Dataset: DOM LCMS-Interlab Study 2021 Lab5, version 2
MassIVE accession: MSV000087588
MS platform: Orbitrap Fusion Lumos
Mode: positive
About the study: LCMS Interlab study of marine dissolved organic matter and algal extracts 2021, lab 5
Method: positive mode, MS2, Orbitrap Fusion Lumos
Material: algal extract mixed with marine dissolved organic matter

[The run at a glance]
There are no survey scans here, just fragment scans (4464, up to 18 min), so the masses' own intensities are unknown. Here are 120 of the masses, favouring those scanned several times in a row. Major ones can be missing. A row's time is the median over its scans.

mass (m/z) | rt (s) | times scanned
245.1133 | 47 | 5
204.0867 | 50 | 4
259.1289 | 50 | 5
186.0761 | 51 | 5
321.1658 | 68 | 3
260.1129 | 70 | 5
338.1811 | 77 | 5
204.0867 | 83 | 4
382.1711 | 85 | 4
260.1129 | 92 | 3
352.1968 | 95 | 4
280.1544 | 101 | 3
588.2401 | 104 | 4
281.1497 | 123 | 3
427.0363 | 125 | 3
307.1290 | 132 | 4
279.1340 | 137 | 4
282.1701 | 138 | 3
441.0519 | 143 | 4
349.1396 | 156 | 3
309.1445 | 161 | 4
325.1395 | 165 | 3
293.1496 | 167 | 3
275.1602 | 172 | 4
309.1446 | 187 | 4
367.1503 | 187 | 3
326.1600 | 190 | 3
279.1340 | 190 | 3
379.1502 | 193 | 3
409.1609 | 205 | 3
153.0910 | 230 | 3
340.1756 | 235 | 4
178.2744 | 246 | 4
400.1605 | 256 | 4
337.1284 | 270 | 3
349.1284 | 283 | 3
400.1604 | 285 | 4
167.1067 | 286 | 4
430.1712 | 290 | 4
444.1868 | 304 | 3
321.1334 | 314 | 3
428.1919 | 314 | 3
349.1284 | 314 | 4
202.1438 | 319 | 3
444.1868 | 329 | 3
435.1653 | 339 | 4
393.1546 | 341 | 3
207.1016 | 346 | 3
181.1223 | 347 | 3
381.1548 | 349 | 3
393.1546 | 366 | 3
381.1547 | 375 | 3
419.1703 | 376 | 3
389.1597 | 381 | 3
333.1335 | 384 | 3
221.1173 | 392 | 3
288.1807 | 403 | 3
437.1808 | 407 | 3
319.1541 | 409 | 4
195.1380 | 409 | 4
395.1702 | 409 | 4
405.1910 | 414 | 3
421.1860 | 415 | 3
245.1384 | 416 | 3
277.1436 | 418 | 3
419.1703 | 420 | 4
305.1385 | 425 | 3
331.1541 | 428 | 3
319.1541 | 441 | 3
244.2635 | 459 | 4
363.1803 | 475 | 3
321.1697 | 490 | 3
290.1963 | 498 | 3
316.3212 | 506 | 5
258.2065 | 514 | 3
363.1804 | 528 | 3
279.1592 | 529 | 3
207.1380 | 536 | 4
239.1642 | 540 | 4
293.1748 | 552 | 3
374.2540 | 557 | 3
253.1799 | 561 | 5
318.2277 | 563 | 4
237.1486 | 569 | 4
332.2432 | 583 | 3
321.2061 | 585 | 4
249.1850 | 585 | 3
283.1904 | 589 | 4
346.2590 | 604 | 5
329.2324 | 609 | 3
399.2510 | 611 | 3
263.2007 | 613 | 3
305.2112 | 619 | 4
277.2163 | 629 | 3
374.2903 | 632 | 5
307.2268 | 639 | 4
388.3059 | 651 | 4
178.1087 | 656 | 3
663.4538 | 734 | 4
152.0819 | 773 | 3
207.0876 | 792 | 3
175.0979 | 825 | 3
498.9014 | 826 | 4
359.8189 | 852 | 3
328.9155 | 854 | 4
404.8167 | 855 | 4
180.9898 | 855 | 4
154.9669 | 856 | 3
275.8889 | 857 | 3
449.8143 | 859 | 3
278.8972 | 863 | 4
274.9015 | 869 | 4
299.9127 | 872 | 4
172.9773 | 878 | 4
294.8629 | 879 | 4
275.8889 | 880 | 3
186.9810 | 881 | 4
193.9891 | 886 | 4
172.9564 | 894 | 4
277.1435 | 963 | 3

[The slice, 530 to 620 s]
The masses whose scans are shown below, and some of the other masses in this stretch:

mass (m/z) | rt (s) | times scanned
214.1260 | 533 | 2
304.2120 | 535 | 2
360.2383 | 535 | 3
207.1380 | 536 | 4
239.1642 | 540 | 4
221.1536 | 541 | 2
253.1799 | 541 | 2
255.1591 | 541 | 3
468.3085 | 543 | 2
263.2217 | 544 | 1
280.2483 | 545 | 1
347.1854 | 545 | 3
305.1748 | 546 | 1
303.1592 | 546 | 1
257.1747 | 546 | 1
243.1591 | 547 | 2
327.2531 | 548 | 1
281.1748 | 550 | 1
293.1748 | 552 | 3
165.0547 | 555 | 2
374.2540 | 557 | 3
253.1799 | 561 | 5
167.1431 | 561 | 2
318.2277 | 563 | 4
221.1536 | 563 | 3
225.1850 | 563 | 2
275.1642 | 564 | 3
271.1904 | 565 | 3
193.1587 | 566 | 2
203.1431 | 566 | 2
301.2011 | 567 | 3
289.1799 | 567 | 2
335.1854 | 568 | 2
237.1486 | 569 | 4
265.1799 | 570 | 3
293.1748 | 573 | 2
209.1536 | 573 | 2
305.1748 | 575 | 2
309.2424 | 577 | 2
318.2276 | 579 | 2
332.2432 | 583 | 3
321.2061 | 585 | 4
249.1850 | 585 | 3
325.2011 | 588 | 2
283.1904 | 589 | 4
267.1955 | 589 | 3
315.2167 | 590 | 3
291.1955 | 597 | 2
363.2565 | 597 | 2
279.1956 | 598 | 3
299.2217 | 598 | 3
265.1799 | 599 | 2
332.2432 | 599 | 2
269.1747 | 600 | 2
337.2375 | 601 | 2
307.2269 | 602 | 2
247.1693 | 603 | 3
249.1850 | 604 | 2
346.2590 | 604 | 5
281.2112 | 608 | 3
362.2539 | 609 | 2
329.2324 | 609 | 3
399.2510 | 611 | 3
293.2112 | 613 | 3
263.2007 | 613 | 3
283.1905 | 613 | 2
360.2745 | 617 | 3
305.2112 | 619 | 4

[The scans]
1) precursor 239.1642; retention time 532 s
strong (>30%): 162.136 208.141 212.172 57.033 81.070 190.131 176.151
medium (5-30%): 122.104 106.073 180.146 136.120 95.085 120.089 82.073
Best ion formula, uncertain: C14H23O3+. Much of the strong signal is not assigned to this ion.

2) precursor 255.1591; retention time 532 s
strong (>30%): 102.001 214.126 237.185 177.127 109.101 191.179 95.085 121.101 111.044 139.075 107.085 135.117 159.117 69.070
Composition C14H23O4+; not identified further. A better scan would help confirm this. Confidence 0.98.
Fragment ions: 69.070: C5H9+ | 95.085: C7H11+ | 107.085: C8H11+ | 109.101: C8H13+ | 111.044: C6H7O2+ | 121.101: C9H13+ | 135.117: C10H15+ | 139.075: C8H11O2+ | 159.117: C12H15+ | 177.127: C12H17O+ (loss of C2H6O3)

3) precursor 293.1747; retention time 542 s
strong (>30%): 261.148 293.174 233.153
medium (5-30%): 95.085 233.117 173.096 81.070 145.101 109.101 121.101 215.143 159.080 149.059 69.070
Composition C17H25O4+; not identified further. A better scan would help confirm this. Confidence 0.97.
Fragment ions: 69.070: C5H9+ | 81.070: C6H9+ | 95.085: C7H11+ | 109.101: C8H13+ | 121.101: C9H13+ | 145.101: C11H13+ | 149.059: C9H9O2+ | 159.080: C11H11O+ | 173.096: C12H13O+ | 215.143: C15H19O+ (loss of C2H6O3) | 233.117: C14H17O3+ (loss of C3H8O) | 233.153: C15H21O2+ (loss of C2H4O2) | 261.148: C16H21O3+ (loss of CH4O) | 293.174: C17H25O4+ precursor

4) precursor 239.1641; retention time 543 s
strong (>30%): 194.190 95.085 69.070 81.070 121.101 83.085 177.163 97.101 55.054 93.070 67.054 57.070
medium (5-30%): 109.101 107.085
Composition C14H23O3+; not identified further. Confidence 0.98.
Fragment ions: 55.054: C4H7+ | 57.070: C4H9+ | 67.054: C5H7+ | 69.070: C5H9+ | 81.070: C6H9+ | 83.085: C6H11+ | 93.070: C7H9+ | 95.085: C7H11+ | 97.101: C7H13+ | 107.085: C8H11+ | 109.101: C8H13+ | 121.101: C9H13+ | 177.163: C13H21+ (loss of CH2O3)

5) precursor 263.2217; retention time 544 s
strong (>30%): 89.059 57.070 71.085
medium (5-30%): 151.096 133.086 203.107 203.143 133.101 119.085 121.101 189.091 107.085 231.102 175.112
[M+H]+ of C14H30O4; a weak lead is 2-[2-(2-octoxyethoxy)ethoxy]ethanol, CCCCCCCCOCCOCCOCCO or something close to it. Confidence 0.51. Likely class: Organooxygen compounds.
Chance of each structure for C14H30O4 [M+H]+: 2-[2-(2-octoxyethoxy)ethoxy]ethanol, CCCCCCCCOCCOCCOCCO 0.37 | none of these 0.63
Fragment ions: 57.070: C4H9+ | 71.085: C5H11+ | 107.085: C8H11+ | 119.085: C9H11+ | 121.101: C9H13+ | 133.101: C10H13+ | 151.096: C6H15O4+

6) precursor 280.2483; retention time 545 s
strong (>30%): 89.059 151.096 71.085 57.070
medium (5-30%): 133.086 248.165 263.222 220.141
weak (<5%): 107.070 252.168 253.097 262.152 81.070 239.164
Comes out with scan 5, and together they fit one molecule, C14H30O4, as [M+H]+ there and [M+NH4]+ here. [M+NH4]+ of C14H30O4; best candidate, uncertain: 2-[2-(2-octoxyethoxy)ethoxy]ethanol, CCCCCCCCOCCOCCOCCO. Confidence 0.57. Likely class: Organooxygen compounds.
Chance of each structure for C14H30O4 [M+NH4]+: 2-[2-(2-octoxyethoxy)ethoxy]ethanol, CCCCCCCCOCCOCCOCCO 0.57 | 2-[2-[2-(2-ethylhexoxy)ethoxy]ethoxy]ethanol, CCCCC(CC)COCCOCCOCCO 0.03 | none of these 0.40
Fragment ions: 57.070: C4H9+ | 71.085: C5H11+ | 107.070: C4H11O3+ | 151.096: C6H15O4+ | 263.222: C14H31O4+ (loss of NH3)

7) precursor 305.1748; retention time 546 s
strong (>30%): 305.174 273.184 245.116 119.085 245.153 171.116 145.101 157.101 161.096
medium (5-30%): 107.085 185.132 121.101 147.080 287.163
Composition C18H25O4+; not identified further. Confidence 1.00.
Fragment ions: 107.085: C8H11+ | 119.085: C9H11+ | 121.101: C9H13+ | 145.101: C11H13+ | 147.080: C10H11O+ | 157.101: C12H13+ | 161.096: C11H13O+ | 171.116: C13H15+ | 185.132: C14H17+ | 245.116: C15H17O3+ (loss of C3H8O) | 245.153: C16H21O2+ (loss of C2H4O2) | 287.163: C18H23O3+ (loss of H2O) | 305.174: C18H25O4+ precursor

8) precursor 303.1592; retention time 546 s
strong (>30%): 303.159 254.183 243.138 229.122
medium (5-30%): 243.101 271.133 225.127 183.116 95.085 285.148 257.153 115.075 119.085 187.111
Composition C18H23O4+; not identified further. Confidence 0.99.
Fragment ions: 95.085: C7H11+ | 115.075: C6H11O2+ | 119.085: C9H11+ | 183.116: C14H15+ | 187.111: C13H15O+ | 225.127: C16H17O+ (loss of C2H6O3) | 229.122: C15H17O2+ (loss of C3H6O2) | 243.101: C15H15O3+ (loss of C3H8O) | 243.138: C16H19O2+ (loss of C2H4O2) | 257.153: C17H21O2+ (loss of CH2O2) | 271.133: C17H19O3+ (loss of CH4O) | 285.148: C18H21O3+ (loss of H2O) | 303.159: C18H23O4+ precursor

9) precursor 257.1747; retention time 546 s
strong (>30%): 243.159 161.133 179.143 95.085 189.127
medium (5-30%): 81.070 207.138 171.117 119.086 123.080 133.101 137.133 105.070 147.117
Tentatively the lipid FA 13:2;O2 methyl ester (C14H24O4, [M+H]+). Confidence 0.56.
Fragment ions: 81.070: C6H9+ | 95.085: C7H11+ | 105.070: C8H9+ | 119.086: C9H11+ | 123.080: C8H11O+ | 133.101: C10H13+ | 137.133: C10H17+ | 147.117: C11H15+ | 161.133: C12H17+ | 171.117: C13H15+ | 179.143: C12H19O+ (loss of C2H6O3) | 189.127: C13H17O+ | 207.138: C13H19O2+ | 243.159: C13H23O4+ (loss of CH2)

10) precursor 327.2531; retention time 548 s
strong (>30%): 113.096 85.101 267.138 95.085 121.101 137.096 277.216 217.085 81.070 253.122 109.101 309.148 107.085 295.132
Likely formula C19H34O4 ([M+H]+, ion C19H35O4+). Confidence 0.90.
Fragment ions: 81.070: C6H9+ | 85.101: C6H13+ | 95.085: C7H11+ | 107.085: C8H11+ | 109.101: C8H13+ | 113.096: C7H13O+ | 121.101: C9H13+ | 137.096: C9H13O+ | 277.216: C18H29O2+

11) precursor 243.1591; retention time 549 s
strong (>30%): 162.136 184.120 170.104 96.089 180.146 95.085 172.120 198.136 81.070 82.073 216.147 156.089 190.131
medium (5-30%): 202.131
Best ion formula, uncertain: C13H23O4+. Much of the strong signal is not assigned to this ion.

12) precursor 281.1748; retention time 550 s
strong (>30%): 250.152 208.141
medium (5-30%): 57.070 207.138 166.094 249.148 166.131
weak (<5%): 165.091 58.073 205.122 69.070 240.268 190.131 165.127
Best ion formula, uncertain: C16H25O4+. Much of the strong signal is not assigned to this ion.

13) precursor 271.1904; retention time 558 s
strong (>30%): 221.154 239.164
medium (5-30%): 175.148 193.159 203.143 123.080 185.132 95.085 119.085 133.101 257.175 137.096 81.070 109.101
Tentatively the lipid FA 14:2;O2 methyl ester (C15H26O4, [M+H]+). Confidence 0.53.
Fragment ions: 81.070: C6H9+ | 95.085: C7H11+ | 109.101: C8H13+ | 119.085: C9H11+ | 123.080: C8H11O+ | 133.101: C10H13+ | 137.096: C9H13O+ | 175.148: C13H19+ | 185.132: C14H17+ | 193.159: C13H21O+ (loss of C2H6O3) | 203.143: C14H19O+ | 221.154: C14H21O2+ | 239.164: C14H23O3+ (loss of CH4O) | 257.175: C14H25O4+ (loss of CH2)

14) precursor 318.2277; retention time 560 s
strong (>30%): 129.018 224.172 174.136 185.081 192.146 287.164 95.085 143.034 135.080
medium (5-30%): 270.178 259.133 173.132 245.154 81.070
Composition C16H32NO5+; not identified further. A better scan would help confirm this. Much of the strong signal is not assigned to this ion.

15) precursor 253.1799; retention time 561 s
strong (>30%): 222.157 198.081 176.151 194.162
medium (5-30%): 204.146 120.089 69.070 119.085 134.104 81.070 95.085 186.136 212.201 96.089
Elutes with scan 13, and together they fit one molecule, C15H26O4, as [M+H]+ there and [M+H-H2O]+ here. That would make the ion C15H25O3+.

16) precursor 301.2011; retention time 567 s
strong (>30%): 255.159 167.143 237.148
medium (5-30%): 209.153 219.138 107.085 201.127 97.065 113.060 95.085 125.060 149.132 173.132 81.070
Likely formula C16H28O5 ([M+H]+, ion C16H29O5+). Confidence 0.87.
Fragment ions: 81.070: C6H9+ | 95.085: C7H11+ | 97.065: C6H9O+ | 107.085: C8H11+ | 113.060: C6H9O2+ | 125.060: C7H9O2+ | 149.132: C11H17+ | 167.143: C11H19O+ | 173.132: C13H17+ | 201.127: C14H17O+ | 209.153: C13H21O2+ (loss of C3H8O3) | 219.138: C14H19O2+ | 237.148: C14H21O3+ | 255.159: C14H23O4+ (loss of C2H6O)

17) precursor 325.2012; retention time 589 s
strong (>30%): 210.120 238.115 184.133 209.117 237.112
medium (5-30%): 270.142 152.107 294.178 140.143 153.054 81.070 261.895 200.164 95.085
Best ion formula, uncertain: C18H29O5+. A better scan would help confirm this. Much of the strong signal is not assigned to this ion.

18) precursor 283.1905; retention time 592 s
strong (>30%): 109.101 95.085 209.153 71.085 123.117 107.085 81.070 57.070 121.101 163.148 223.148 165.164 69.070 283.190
Likely formula C16H26O4 ([M+H]+, ion C16H27O4+). Confidence 0.79.
Fragment ions: 57.070: C4H9+ | 69.070: C5H9+ | 71.085: C5H11+ | 81.070: C6H9+ | 95.085: C7H11+ | 107.085: C8H11+ | 109.101: C8H13+ | 121.101: C9H13+ | 123.117: C9H15+ | 163.148: C12H19+ | 165.164: C12H21+ | 209.153: C13H21O2+ (loss of C3H6O2) | 283.190: C16H27O4+ precursor

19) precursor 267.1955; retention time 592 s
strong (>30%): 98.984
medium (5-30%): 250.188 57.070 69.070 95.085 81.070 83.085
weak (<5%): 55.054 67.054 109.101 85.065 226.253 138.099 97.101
Best ion formula, uncertain: C16H27O3+. Much of the strong signal is not assigned to this ion.

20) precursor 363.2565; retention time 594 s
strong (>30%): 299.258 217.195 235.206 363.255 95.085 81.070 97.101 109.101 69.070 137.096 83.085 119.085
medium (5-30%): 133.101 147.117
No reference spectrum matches. Candidate ion formulas, none certain: C19H39O4S+ 0.50. If right, neutral C19H38O4S, [M+H]+. Under C19H39O4S+: peaks explained: 299.258 C18H35O3+, 235.206 C16H27O+, 217.195 C16H25+, 147.117 C11H15+, 137.096 C9H13O+, 133.101 C10H13+, 119.085 C9H11+, 109.101 C8H13+, 97.101 C7H13+, 95.085 C7H11+, 83.085 C6H11+, 81.070 C6H9+, 69.070 C5H9+.

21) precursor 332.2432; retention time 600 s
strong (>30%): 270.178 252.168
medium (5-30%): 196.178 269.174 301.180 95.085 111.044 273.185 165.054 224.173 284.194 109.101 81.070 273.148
Composition C17H34NO5+; not identified further. A better scan would help confirm this. Much of the strong signal is not assigned to this ion.

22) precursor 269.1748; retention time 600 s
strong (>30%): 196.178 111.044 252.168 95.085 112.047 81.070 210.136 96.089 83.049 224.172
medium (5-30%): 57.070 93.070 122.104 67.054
Composition C15H25O4+; not identified further. A better scan would help confirm this. Much of the strong signal is not assigned to this ion.

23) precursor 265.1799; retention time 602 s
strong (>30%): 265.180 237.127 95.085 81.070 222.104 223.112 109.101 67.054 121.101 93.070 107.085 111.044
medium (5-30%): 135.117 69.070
Composition C16H25O3+; not identified further. Confidence 1.00.
Fragment ions: 67.054: C5H7+ | 69.070: C5H9+ | 81.070: C6H9+ | 93.070: C7H9+ | 95.085: C7H11+ | 107.085: C8H11+ | 109.101: C8H13+ | 111.044: C6H7O2+ | 121.101: C9H13+ | 135.117: C10H15+ | 265.180: C16H25O3+ precursor

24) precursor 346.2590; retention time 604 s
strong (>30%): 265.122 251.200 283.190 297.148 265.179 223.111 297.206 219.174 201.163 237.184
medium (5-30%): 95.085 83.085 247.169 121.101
Likely formula C18H32O5 ([M+NH4]+, ion C18H36NO5+). Confidence 0.97.
Fragment ions: 83.085: C6H11+ | 95.085: C7H11+ | 121.101: C9H13+ | 201.163: C15H21+ | 219.174: C15H23O+ | 237.184: C15H25O2+ | 247.169: C16H23O2+ | 251.200: C16H27O2+ | 265.179: C16H25O3+ | 283.190: C16H27O4+ | 297.206: C17H29O4+

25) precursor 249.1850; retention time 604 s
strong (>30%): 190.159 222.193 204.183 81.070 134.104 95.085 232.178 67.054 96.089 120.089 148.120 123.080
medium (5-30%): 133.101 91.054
Composition C16H25O2+; not identified further. Much of the strong signal is not assigned to this ion.

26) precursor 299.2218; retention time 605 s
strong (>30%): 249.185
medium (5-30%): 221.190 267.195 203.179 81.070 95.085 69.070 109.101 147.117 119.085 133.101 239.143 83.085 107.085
Tentatively the lipid FA 16:2;O2 methyl ester (C17H30O4, [M+H]+). Confidence 0.54.
Fragment ions: 69.070: C5H9+ | 81.070: C6H9+ | 83.085: C6H11+ | 95.085: C7H11+ | 107.085: C8H11+ | 109.101: C8H13+ | 119.085: C9H11+ | 133.101: C10H13+ | 147.117: C11H15+ | 203.179: C15H23+ | 221.190: C15H25O+ (loss of C2H6O3) | 249.185: C16H25O2+ | 267.195: C16H27O3+ (loss of CH4O)

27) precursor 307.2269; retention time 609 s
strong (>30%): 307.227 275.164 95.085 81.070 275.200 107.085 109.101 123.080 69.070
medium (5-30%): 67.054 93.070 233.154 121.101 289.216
Composition C19H31O3+; not identified further. Confidence 1.00.
Fragment ions: 67.054: C5H7+ | 69.070: C5H9+ | 81.070: C6H9+ | 93.070: C7H9+ | 95.085: C7H11+ | 107.085: C8H11+ | 109.101: C8H13+ | 121.101: C9H13+ | 123.080: C8H11O+ | 233.154: C15H21O2+ (loss of C4H10O) | 275.200: C18H27O2+ (loss of CH4O) | 289.216: C19H29O2+ (loss of H2O) | 307.227: C19H31O3+ precursor

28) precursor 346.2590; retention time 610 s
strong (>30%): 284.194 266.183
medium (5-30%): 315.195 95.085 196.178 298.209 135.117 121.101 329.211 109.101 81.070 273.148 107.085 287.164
Composition C18H36NO5+; not identified further. A better scan would help confirm this. Much of the strong signal is not assigned to this ion.

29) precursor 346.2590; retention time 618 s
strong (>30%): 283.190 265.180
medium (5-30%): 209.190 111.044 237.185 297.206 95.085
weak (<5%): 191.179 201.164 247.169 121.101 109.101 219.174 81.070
Likely formula C18H32O5 ([M+NH4]+, ion C18H36NO5+). Confidence 0.99.
Fragment ions: 95.085: C7H11+ | 111.044: C6H7O2+ | 201.164: C15H21+ | 209.190: C14H25O+ | 237.185: C15H25O2+ | 247.169: C16H23O2+ | 265.180: C16H25O3+ | 283.190: C16H27O4+ | 297.206: C17H29O4+

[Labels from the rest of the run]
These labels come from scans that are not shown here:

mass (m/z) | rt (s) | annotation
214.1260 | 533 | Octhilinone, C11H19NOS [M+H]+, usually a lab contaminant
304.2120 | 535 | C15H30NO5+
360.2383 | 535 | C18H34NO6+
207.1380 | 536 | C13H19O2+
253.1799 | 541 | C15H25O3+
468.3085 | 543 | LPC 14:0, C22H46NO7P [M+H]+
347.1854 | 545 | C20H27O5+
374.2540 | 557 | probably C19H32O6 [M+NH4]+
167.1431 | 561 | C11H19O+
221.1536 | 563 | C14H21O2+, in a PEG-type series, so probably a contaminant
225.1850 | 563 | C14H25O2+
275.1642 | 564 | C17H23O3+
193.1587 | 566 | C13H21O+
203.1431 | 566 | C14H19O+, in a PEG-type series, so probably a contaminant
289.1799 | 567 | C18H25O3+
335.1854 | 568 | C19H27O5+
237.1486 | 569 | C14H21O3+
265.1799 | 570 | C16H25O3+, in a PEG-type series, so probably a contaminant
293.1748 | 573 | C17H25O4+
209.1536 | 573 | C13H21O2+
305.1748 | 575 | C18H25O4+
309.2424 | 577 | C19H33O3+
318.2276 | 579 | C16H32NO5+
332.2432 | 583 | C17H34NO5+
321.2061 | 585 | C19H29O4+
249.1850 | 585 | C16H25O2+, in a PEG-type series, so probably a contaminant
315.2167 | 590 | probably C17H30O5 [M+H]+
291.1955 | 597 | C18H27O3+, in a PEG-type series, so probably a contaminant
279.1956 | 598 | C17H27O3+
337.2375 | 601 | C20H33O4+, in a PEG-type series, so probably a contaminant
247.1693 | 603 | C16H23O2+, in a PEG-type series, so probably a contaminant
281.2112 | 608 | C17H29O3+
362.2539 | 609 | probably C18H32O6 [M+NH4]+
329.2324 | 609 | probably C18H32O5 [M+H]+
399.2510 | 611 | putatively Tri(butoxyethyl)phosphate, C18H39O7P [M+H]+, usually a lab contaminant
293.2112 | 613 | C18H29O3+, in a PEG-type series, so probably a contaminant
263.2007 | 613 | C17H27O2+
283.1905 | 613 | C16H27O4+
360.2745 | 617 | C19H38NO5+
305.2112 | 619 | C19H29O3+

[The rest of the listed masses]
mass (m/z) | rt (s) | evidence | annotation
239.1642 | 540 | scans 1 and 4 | tentatively C14H23O3+ (the spectrum may be mixed)
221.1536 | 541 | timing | probably [M+H-2H2O]+ of the molecule that gives 257.1747 (tentatively FA 13:2;O2 methyl ester)
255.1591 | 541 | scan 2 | probably C14H23O4+
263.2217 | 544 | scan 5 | tentatively 2-[2-(2-octoxyethoxy)ethoxy]ethanol or an isomer, C14H30O4 [M+H]+, usually a lab contaminant
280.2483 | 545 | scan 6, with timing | probably [M+NH4]+ of the molecule that gives 263.2217 (tentatively 2-[2-(2-octoxyethoxy)ethoxy]ethanol or an isomer), usually a lab contaminant
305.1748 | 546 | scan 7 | C18H25O4+
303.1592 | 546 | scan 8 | C18H23O4+
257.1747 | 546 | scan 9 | tentatively FA 13:2;O2 methyl ester, C14H24O4 [M+H]+
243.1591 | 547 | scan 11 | tentatively C13H23O4+ (the spectrum may be mixed)
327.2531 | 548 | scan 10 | probably C19H34O4 [M+H]+
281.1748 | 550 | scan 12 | tentatively C16H25O4+ (the spectrum may be mixed)
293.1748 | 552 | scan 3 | probably C17H25O4+
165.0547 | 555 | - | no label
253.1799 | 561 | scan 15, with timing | probably [M+H-H2O]+ of the molecule that gives 271.1904 (tentatively FA 14:2;O2 methyl ester)
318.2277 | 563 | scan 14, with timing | probably [M+NH4]+ of the molecule that gives 301.2011 (C16H28O5)
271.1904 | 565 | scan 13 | tentatively FA 14:2;O2 methyl ester, C15H26O4 [M+H]+
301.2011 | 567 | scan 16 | probably C16H28O5 [M+H]+
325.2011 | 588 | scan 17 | tentatively C18H29O5+ (the spectrum may be mixed)
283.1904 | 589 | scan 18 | probably C16H26O4 [M+H]+
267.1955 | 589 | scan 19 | tentatively C16H27O3+ (the spectrum may be mixed)
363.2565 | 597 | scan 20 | no label
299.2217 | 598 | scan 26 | tentatively FA 16:2;O2 methyl ester, C17H30O4 [M+H]+
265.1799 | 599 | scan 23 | C16H25O3+, in a PEG-type series, so probably a contaminant
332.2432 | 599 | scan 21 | probably C17H34NO5+ (the spectrum may be mixed)
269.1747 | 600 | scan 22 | probably C15H25O4+ (the spectrum may be mixed)
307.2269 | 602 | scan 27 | C19H31O3+
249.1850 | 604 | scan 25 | probably C16H25O2+ (the spectrum may be mixed), in a PEG-type series, so probably a contaminant
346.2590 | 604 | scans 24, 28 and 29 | probably C18H32O5 [M+NH4]+

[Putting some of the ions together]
- At 544 s, 2 masses probably come from one molecule, tentatively 2-[2-(2-octoxyethoxy)ethoxy]ethanol or an isomer (C14H30O4), usually a lab contaminant: 263.2217 [M+H]+ and 280.2483 [M+NH4]+.
- At 546 s, 2 masses probably come from one molecule, tentatively FA 13:2;O2 methyl ester (C14H24O4): 257.1747 [M+H]+ and 221.1536 [M+H-2H2O]+.
- At 565 s, 2 masses probably come from one molecule, tentatively FA 14:2;O2 methyl ester (C15H26O4): 271.1904 [M+H]+ and 253.1799 [M+H-H2O]+.
- At 567 s, 2 masses probably come from one molecule, C16H28O5: 301.2011 [M+H]+ and 318.2277 [M+NH4]+.